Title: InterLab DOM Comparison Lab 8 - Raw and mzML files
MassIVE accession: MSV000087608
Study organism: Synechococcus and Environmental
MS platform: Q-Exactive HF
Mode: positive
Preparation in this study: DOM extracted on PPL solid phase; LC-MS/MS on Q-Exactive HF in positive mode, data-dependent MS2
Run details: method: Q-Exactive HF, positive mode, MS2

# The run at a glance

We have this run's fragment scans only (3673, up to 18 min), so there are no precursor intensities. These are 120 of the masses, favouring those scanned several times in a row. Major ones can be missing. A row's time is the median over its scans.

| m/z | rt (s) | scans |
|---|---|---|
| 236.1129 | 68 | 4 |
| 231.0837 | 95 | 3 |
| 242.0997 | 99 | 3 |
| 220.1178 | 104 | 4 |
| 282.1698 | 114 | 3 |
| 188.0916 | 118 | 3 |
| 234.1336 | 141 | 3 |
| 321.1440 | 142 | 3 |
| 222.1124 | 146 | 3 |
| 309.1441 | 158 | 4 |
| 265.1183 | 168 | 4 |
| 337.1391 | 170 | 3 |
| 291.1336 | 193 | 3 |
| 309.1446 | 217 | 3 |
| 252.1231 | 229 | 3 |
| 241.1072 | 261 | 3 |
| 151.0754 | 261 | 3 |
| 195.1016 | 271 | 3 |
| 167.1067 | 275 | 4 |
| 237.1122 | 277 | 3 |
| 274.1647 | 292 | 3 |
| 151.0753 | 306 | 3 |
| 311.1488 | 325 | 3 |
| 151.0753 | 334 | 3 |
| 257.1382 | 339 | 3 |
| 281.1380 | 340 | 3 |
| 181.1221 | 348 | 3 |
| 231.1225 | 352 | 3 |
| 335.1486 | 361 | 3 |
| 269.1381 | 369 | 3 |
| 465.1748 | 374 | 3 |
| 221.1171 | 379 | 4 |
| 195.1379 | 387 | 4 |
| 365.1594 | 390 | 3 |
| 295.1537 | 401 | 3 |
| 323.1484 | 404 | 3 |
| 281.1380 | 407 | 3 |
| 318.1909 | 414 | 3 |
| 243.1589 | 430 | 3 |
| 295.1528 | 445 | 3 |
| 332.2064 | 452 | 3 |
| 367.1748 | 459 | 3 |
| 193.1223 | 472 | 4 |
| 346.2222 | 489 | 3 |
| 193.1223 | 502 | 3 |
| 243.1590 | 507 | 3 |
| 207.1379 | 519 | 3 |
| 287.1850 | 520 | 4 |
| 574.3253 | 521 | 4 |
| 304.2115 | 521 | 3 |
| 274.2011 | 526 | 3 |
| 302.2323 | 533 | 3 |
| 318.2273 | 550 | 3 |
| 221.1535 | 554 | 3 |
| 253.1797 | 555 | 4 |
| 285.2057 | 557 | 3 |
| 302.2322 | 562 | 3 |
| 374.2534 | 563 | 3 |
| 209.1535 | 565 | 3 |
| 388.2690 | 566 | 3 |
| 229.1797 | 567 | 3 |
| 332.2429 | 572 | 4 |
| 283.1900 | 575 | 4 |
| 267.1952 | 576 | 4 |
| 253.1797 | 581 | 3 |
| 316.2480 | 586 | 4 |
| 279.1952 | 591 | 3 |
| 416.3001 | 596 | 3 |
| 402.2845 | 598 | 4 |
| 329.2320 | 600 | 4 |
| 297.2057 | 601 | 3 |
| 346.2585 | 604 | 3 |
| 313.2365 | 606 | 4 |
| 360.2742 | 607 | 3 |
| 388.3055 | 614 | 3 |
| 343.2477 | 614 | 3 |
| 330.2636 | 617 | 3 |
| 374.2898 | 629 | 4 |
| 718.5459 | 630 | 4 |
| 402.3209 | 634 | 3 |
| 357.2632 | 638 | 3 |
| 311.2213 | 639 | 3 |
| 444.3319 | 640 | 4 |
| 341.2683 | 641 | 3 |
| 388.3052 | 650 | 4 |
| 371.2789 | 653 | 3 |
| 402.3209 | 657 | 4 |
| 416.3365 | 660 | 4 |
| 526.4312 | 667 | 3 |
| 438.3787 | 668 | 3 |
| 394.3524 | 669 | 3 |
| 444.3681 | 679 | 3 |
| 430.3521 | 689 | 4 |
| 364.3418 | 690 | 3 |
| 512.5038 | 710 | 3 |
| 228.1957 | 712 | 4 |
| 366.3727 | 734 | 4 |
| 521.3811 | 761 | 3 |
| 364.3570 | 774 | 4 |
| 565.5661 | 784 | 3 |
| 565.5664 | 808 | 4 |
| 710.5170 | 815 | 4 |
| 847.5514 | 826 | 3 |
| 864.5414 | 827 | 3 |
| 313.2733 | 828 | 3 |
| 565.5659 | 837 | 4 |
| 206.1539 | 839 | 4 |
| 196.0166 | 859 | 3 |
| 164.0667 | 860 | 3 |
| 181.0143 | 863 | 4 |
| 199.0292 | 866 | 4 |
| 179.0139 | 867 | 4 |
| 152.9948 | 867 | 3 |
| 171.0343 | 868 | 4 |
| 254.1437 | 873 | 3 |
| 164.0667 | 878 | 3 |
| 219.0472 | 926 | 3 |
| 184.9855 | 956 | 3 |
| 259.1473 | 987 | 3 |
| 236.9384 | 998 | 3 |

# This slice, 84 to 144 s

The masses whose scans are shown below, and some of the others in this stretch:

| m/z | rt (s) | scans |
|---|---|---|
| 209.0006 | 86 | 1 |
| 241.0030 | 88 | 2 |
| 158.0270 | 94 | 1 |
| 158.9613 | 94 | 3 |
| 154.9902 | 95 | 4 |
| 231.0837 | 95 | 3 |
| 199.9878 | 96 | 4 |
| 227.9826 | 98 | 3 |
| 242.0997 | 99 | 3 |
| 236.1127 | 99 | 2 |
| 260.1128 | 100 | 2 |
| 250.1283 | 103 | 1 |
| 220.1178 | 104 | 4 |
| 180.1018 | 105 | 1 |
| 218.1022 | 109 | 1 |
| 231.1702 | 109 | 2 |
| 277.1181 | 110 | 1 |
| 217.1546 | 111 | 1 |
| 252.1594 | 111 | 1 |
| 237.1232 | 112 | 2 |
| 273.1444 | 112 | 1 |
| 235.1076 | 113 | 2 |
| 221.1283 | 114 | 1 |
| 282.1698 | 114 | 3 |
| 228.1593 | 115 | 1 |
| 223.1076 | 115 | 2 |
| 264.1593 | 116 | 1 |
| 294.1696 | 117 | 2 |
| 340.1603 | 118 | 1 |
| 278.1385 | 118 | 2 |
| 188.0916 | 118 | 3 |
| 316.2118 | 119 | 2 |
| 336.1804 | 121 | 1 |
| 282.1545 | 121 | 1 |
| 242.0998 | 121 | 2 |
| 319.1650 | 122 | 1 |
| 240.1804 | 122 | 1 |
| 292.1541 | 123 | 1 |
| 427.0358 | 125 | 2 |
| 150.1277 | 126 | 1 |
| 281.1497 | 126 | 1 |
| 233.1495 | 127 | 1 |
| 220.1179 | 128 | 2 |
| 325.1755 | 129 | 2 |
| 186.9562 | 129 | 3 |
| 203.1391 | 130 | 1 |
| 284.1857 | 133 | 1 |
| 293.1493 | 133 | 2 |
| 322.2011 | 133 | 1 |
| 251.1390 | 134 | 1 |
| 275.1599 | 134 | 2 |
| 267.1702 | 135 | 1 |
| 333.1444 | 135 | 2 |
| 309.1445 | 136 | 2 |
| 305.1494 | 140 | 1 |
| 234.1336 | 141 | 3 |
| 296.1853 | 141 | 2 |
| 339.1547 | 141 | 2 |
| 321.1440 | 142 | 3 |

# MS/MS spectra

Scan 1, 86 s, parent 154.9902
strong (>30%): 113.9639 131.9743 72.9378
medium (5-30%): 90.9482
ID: Likely inorganic or metal-containing ion. Estimated probability 0.80.

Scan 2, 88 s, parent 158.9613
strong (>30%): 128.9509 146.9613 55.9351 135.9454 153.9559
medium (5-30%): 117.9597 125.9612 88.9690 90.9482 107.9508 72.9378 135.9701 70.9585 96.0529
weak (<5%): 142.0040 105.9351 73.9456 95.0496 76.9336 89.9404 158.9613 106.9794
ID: Likely salt cluster ion. Estimated probability 0.80.

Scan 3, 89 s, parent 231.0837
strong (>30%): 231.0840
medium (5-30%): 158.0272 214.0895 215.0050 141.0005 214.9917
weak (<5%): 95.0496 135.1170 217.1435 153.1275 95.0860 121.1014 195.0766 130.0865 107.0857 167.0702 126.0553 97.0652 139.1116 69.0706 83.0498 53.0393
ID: Tentative composition C8H16NaO6+. This spectrum alone may not be enough to confirm it. Much of the strong signal is not assigned to this ion.

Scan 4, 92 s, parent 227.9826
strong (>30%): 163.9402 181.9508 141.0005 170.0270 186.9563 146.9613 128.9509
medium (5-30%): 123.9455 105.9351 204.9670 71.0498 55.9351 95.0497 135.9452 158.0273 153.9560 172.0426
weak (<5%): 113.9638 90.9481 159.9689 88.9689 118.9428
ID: Likely inorganic or metal-containing ion. Estimated probability 0.80.

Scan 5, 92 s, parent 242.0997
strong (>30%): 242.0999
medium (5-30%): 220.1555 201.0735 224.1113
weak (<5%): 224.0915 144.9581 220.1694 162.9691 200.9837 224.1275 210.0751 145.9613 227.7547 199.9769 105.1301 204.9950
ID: Tentative composition C9H17NNaO5+. A better scan would help confirm this.

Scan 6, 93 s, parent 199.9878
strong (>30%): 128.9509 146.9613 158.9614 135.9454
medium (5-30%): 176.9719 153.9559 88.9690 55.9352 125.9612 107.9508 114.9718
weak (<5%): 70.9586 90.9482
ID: Likely inorganic or metal-containing ion. Estimated probability 0.80.

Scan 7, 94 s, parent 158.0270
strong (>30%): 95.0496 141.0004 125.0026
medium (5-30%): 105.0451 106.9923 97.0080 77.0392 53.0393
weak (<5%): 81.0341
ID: The ion is C6H8NO2S+. Estimated probability 1.00.
Peaks: 53.0393: C4H5+ (loss of C2H3NO2S) | 77.0392: C6H5+ (loss of H3NO2S) | 95.0496: C6H7O+ (loss of HNOS) | 141.0004: C6H5O2S+ (loss of NH3)

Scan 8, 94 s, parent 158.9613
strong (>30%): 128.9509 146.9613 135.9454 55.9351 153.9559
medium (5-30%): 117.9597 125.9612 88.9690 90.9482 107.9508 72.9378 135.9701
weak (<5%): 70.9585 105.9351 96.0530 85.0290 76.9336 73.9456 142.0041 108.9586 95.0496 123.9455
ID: Likely salt cluster ion. Estimated probability 0.80.

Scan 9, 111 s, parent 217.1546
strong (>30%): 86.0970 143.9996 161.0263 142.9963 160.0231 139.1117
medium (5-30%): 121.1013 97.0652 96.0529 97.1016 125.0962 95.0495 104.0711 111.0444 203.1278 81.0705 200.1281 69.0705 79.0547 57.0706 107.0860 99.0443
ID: Tentative composition C10H21N2O3+. Estimated probability 0.60.
Peaks: 57.0706: C4H9+ (loss of C6H12N2O3) | 69.0705: C5H9+ (loss of C5H12N2O3) | 79.0547: C6H7+ | 81.0705: C6H9+ (loss of C4H12N2O3) | 86.0970: C5H12N+ (loss of C5H9NO3) | 95.0495: C6H7O+ | 97.0652: C6H9O+ (loss of C4H12N2O2) | 97.1016: C7H13+ (loss of C3H8N2O3) | 99.0443: C5H7O2+ (loss of C5H14N2O) | 104.0711: C4H10NO2+ (loss of C6H11NO) | 107.0860: C8H11+ | 111.0444: C6H7O2+ | 121.1013: C9H13+ | 125.0962: C8H13O+ (loss of C2H8N2O2) | 139.1117: C9H15O+ (loss of CH6N2O2) | 200.1281: C10H18NO3+ (loss of NH3)

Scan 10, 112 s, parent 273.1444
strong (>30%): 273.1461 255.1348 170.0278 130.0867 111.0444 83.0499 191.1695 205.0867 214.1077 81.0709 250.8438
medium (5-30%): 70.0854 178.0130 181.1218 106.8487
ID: Tentative composition C12H21N2O5+. Estimated probability 0.51.
Peaks: 81.0709: C6H9+ (loss of C6H12N2O5) | 83.0499: C5H7O+ (loss of C7H14N2O4) | 111.0444: C6H7O2+ (loss of C6H14N2O3) | 130.0867: C6H12NO2+ (loss of C6H9NO3) | 181.1218: C11H17O2+ (loss of CH4N2O3) | 214.1077: C10H16NO4+ (loss of C2H5NO) | 255.1348: C12H19N2O4+ (loss of H2O) | 273.1461: C12H21N2O5+ (precursor)

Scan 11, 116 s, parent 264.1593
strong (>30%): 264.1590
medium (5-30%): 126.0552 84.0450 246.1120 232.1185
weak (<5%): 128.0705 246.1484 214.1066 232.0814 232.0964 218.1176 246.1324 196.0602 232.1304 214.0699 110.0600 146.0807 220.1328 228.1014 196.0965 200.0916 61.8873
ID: Tentative composition C15H22NO3+. Another ion of the same compound would help confirm this. Estimated probability 0.87.
Peaks: 84.0450: C4H6NO+ (loss of C11H16O2) | 110.0600: C6H8NO+ (loss of C9H14O2) | 126.0552: C6H8NO2+ (loss of C9H14O) | 128.0705: C6H10NO2+ (loss of C9H12O) | 146.0807: C6H12NO3+ (loss of C9H10) | 196.0965: C10H14NO3+ (loss of C5H8) | 218.1176: C13H16NO2+ (loss of C2H6O) | 220.1328: C13H18NO2+ (loss of C2H4O) | 264.1590: C15H22NO3+ (precursor)

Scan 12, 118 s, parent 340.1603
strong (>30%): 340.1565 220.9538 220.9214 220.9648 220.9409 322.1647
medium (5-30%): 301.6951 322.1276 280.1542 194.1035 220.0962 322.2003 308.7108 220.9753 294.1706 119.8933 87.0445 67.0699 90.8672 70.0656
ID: Neutral losses: C6H10O4 to 194.1035. Low-mass fragments fit 87.0445 C4H7O2+, 70.0656 C4H8N+. Possible markers: 70.0656 (proline immonium).

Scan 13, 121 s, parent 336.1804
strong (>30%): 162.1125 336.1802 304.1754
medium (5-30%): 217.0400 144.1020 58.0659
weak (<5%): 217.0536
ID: Low-mass fragments fit 162.1125 C7H16NO3+, 144.1020 C7H14NO2+.

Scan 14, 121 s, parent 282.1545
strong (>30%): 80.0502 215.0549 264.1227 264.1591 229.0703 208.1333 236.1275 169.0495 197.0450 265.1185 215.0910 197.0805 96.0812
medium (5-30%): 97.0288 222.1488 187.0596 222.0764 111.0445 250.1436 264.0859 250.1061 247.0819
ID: Tentative composition C11H24NO7+. Another ion of the same compound would help confirm this.

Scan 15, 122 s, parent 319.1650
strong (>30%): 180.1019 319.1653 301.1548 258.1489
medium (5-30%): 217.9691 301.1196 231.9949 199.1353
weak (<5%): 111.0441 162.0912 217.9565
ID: Ion C17H23N2O4+, likely [M+H]+ of C17H22N2O4; structure open. Estimated probability 0.86. Likely class: Pyrroles.
Chance of each structure for C17H22N2O4 [M+H]+: Cc1c(C(=O)O)[nH]c(C(C)(C)c2[nH]c(C(=O)O)c(C)c2C)c1C: 0.15 | none of these: 0.85
Peaks: 180.1019: C10H14NO2+ (loss of C7H9NO2) | 258.1489: C16H20NO2+ (loss of CH3NO2) | 301.1548: C17H21N2O3+ (loss of H2O) | 319.1653: C17H23N2O4+ (precursor)

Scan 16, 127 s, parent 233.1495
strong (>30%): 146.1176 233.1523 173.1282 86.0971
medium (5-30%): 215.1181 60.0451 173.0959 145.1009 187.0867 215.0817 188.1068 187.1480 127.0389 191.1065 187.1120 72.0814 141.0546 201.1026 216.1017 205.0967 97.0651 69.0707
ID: Ion C10H21N2O4+, likely [M+H]+ of C10H20N2O4; structure open. Estimated probability 0.80. Likely class: Carboxylic acids and derivatives.
Chance of each structure for C10H20N2O4 [M+H]+: CCC(C)C(NC(=O)C(N)CO)C(=O)OC (in silico): 0.05 | COC(=O)C(CC(C)C)NC(=O)C(N)CO (in silico): 0.05 | none of these: 0.90
Peaks: 60.0451: C2H6NO+ (loss of C8H15NO3) | 69.0707: C5H9+ (loss of C5H12N2O4) | 72.0814: C4H10N+ (loss of C6H11NO4) | 86.0971: C5H12N+ (loss of C5H9NO4) | 97.0651: C6H9O+ (loss of C4H12N2O3) | 127.0389: C6H7O3+ | 141.0546: C7H9O3+ | 146.1176: C7H16NO2+ (loss of C3H5NO2) | 173.1282: C8H17N2O2+ (loss of C2H4O2) | 233.1523: C10H21N2O4+ (precursor)

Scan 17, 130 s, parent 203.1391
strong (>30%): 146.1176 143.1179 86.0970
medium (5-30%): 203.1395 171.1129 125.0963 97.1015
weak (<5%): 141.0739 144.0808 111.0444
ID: [M+H]+ of C9H18N2O3; a weak lead is methyl (2S)-2-[(2-aminoacetyl)amino]-4-methylpentanoate, COC(=O)C(CC(C)C)NC(=O)CN or something close to it. Estimated probability 0.64. Likely class: Carboxylic acids and derivatives.
Peaks: 86.0970: C5H12N+ (loss of C4H7NO3) | 97.1015: C7H13+ (loss of C2H6N2O3) | 125.0963: C8H13O+ (loss of CH6N2O2) | 143.1179: C7H15N2O+ (loss of C2H4O2) | 146.1176: C7H16NO2+ (loss of C2H3NO) | 171.1129: C8H15N2O2+ (loss of CH4O) | 203.1395: C9H19N2O3+ (precursor)

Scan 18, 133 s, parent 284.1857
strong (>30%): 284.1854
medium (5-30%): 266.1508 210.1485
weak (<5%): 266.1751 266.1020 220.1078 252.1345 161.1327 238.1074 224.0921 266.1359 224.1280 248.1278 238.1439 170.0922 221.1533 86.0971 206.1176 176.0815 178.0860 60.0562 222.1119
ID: Tentative composition C15H26NO4+.

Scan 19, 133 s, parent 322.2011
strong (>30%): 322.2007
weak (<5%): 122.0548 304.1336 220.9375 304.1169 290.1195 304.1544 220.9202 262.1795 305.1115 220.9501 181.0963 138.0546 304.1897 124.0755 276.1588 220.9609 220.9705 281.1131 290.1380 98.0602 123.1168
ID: Tentative composition C18H28NO4+. This spectrum alone may not be enough to confirm it.

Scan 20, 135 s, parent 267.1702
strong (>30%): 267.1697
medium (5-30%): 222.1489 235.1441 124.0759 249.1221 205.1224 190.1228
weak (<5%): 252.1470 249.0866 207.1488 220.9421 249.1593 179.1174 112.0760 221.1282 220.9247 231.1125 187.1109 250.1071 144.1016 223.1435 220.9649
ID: Tentative composition C14H23N2O3+. Estimated probability 0.65.
Peaks: 112.0760: C6H10NO+ (loss of C8H13NO2) | 124.0759: C7H10NO+ (loss of C7H13NO2) | 144.1016: C7H14NO2+ (loss of C7H9NO) | 179.1174: C10H15N2O+ (loss of C4H8O2) | 190.1228: C12H16NO+ (loss of C2H7NO2) | 205.1224: C13H17O2+ (loss of CH6N2O) | 207.1488: C12H19N2O+ (loss of C2H4O2) | 221.1282: C12H17N2O2+ (loss of C2H6O) | 222.1489: C13H20NO2+ (loss of CH3NO) | 235.1441: C13H19N2O2+ (loss of CH4O) | 249.1593: C14H21N2O2+ (loss of H2O) | 252.1470: C13H20N2O3+• | 267.1697: C14H23N2O3+ (precursor)

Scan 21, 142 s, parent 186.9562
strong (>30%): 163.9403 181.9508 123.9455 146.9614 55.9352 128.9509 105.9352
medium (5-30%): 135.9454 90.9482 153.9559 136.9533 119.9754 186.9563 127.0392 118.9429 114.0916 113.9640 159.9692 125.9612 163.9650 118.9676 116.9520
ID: Likely inorganic or metal-containing ion. Estimated probability 0.80.

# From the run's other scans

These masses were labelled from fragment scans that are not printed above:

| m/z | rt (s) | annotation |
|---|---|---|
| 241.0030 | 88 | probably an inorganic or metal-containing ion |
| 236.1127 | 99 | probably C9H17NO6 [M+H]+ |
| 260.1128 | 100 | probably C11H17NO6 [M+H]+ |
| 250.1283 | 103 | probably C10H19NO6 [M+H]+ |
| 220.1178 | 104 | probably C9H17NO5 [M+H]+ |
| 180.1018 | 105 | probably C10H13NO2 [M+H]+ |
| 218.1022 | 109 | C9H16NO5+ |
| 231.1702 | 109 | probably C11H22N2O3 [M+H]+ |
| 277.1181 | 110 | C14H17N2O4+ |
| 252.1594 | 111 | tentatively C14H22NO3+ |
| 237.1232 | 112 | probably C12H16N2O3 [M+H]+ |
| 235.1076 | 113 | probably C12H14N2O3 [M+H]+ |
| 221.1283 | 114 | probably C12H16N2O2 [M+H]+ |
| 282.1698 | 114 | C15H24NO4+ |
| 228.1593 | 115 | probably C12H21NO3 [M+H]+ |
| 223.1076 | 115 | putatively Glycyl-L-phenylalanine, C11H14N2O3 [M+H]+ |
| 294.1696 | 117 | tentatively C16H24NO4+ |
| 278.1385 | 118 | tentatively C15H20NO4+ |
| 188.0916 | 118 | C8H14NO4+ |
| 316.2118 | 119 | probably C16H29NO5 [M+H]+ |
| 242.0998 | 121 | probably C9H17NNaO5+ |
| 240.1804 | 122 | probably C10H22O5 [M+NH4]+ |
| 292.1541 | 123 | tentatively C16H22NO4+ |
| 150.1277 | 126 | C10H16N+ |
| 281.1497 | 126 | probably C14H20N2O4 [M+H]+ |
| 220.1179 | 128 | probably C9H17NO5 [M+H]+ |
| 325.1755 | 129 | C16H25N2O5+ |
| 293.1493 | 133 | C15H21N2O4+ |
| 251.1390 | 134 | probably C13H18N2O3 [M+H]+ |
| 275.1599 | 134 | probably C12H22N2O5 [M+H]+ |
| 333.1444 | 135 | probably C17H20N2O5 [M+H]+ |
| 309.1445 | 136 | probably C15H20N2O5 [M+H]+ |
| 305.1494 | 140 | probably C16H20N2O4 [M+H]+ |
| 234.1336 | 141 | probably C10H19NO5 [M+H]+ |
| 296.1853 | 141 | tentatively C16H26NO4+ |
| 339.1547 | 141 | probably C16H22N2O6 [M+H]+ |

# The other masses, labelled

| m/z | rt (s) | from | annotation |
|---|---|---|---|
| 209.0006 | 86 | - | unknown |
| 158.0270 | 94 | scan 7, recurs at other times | C6H8NO2S+ (perhaps background, or a peak's tail) |
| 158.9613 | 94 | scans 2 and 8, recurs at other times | probably a salt cluster ion (perhaps background, or a peak's tail) |
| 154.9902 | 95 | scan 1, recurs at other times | probably an inorganic or metal-containing ion (perhaps background, or a peak's tail) |
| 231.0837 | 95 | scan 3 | tentatively C8H16NaO6+ (the spectrum may be mixed) |
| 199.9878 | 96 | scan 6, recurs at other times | probably an inorganic or metal-containing ion (perhaps background, or a peak's tail) |
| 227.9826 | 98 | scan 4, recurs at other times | probably an inorganic or metal-containing ion (perhaps background, or a peak's tail) |
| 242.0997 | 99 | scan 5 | tentatively C9H17NNaO5+ |
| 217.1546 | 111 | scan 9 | tentatively C10H21N2O3+ |
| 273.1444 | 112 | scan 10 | tentatively C12H21N2O5+ |
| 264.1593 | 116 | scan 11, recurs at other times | tentatively C15H22NO3+ (perhaps background, or a peak's tail) |
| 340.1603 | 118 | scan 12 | unknown |
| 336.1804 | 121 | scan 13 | unknown |
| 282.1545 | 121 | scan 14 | tentatively C11H24NO7+ |
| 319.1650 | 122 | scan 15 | probably C17H22N2O4 [M+H]+ |
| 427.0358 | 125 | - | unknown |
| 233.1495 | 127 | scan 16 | probably C10H20N2O4 [M+H]+ |
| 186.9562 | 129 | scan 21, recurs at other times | probably an inorganic or metal-containing ion (perhaps background, or a peak's tail) |
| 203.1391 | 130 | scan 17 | tentatively methyl (2S)-2-[(2-aminoacetyl)amino]-4-methylpentanoate or an isomer, C9H18N2O3 [M+H]+ |
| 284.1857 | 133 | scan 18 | tentatively C15H26NO4+ |
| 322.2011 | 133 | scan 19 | tentatively C18H28NO4+ |
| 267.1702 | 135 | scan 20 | tentatively C14H23N2O3+ |
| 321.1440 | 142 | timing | probably [M+H-H2O]+ of the molecule that gives 339.1547 (C16H22N2O6) |

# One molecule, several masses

- At 141 s, 2 masses probably come from one molecule, C16H22N2O6: 339.1547 [M+H]+ and 321.1440 [M+H-H2O]+.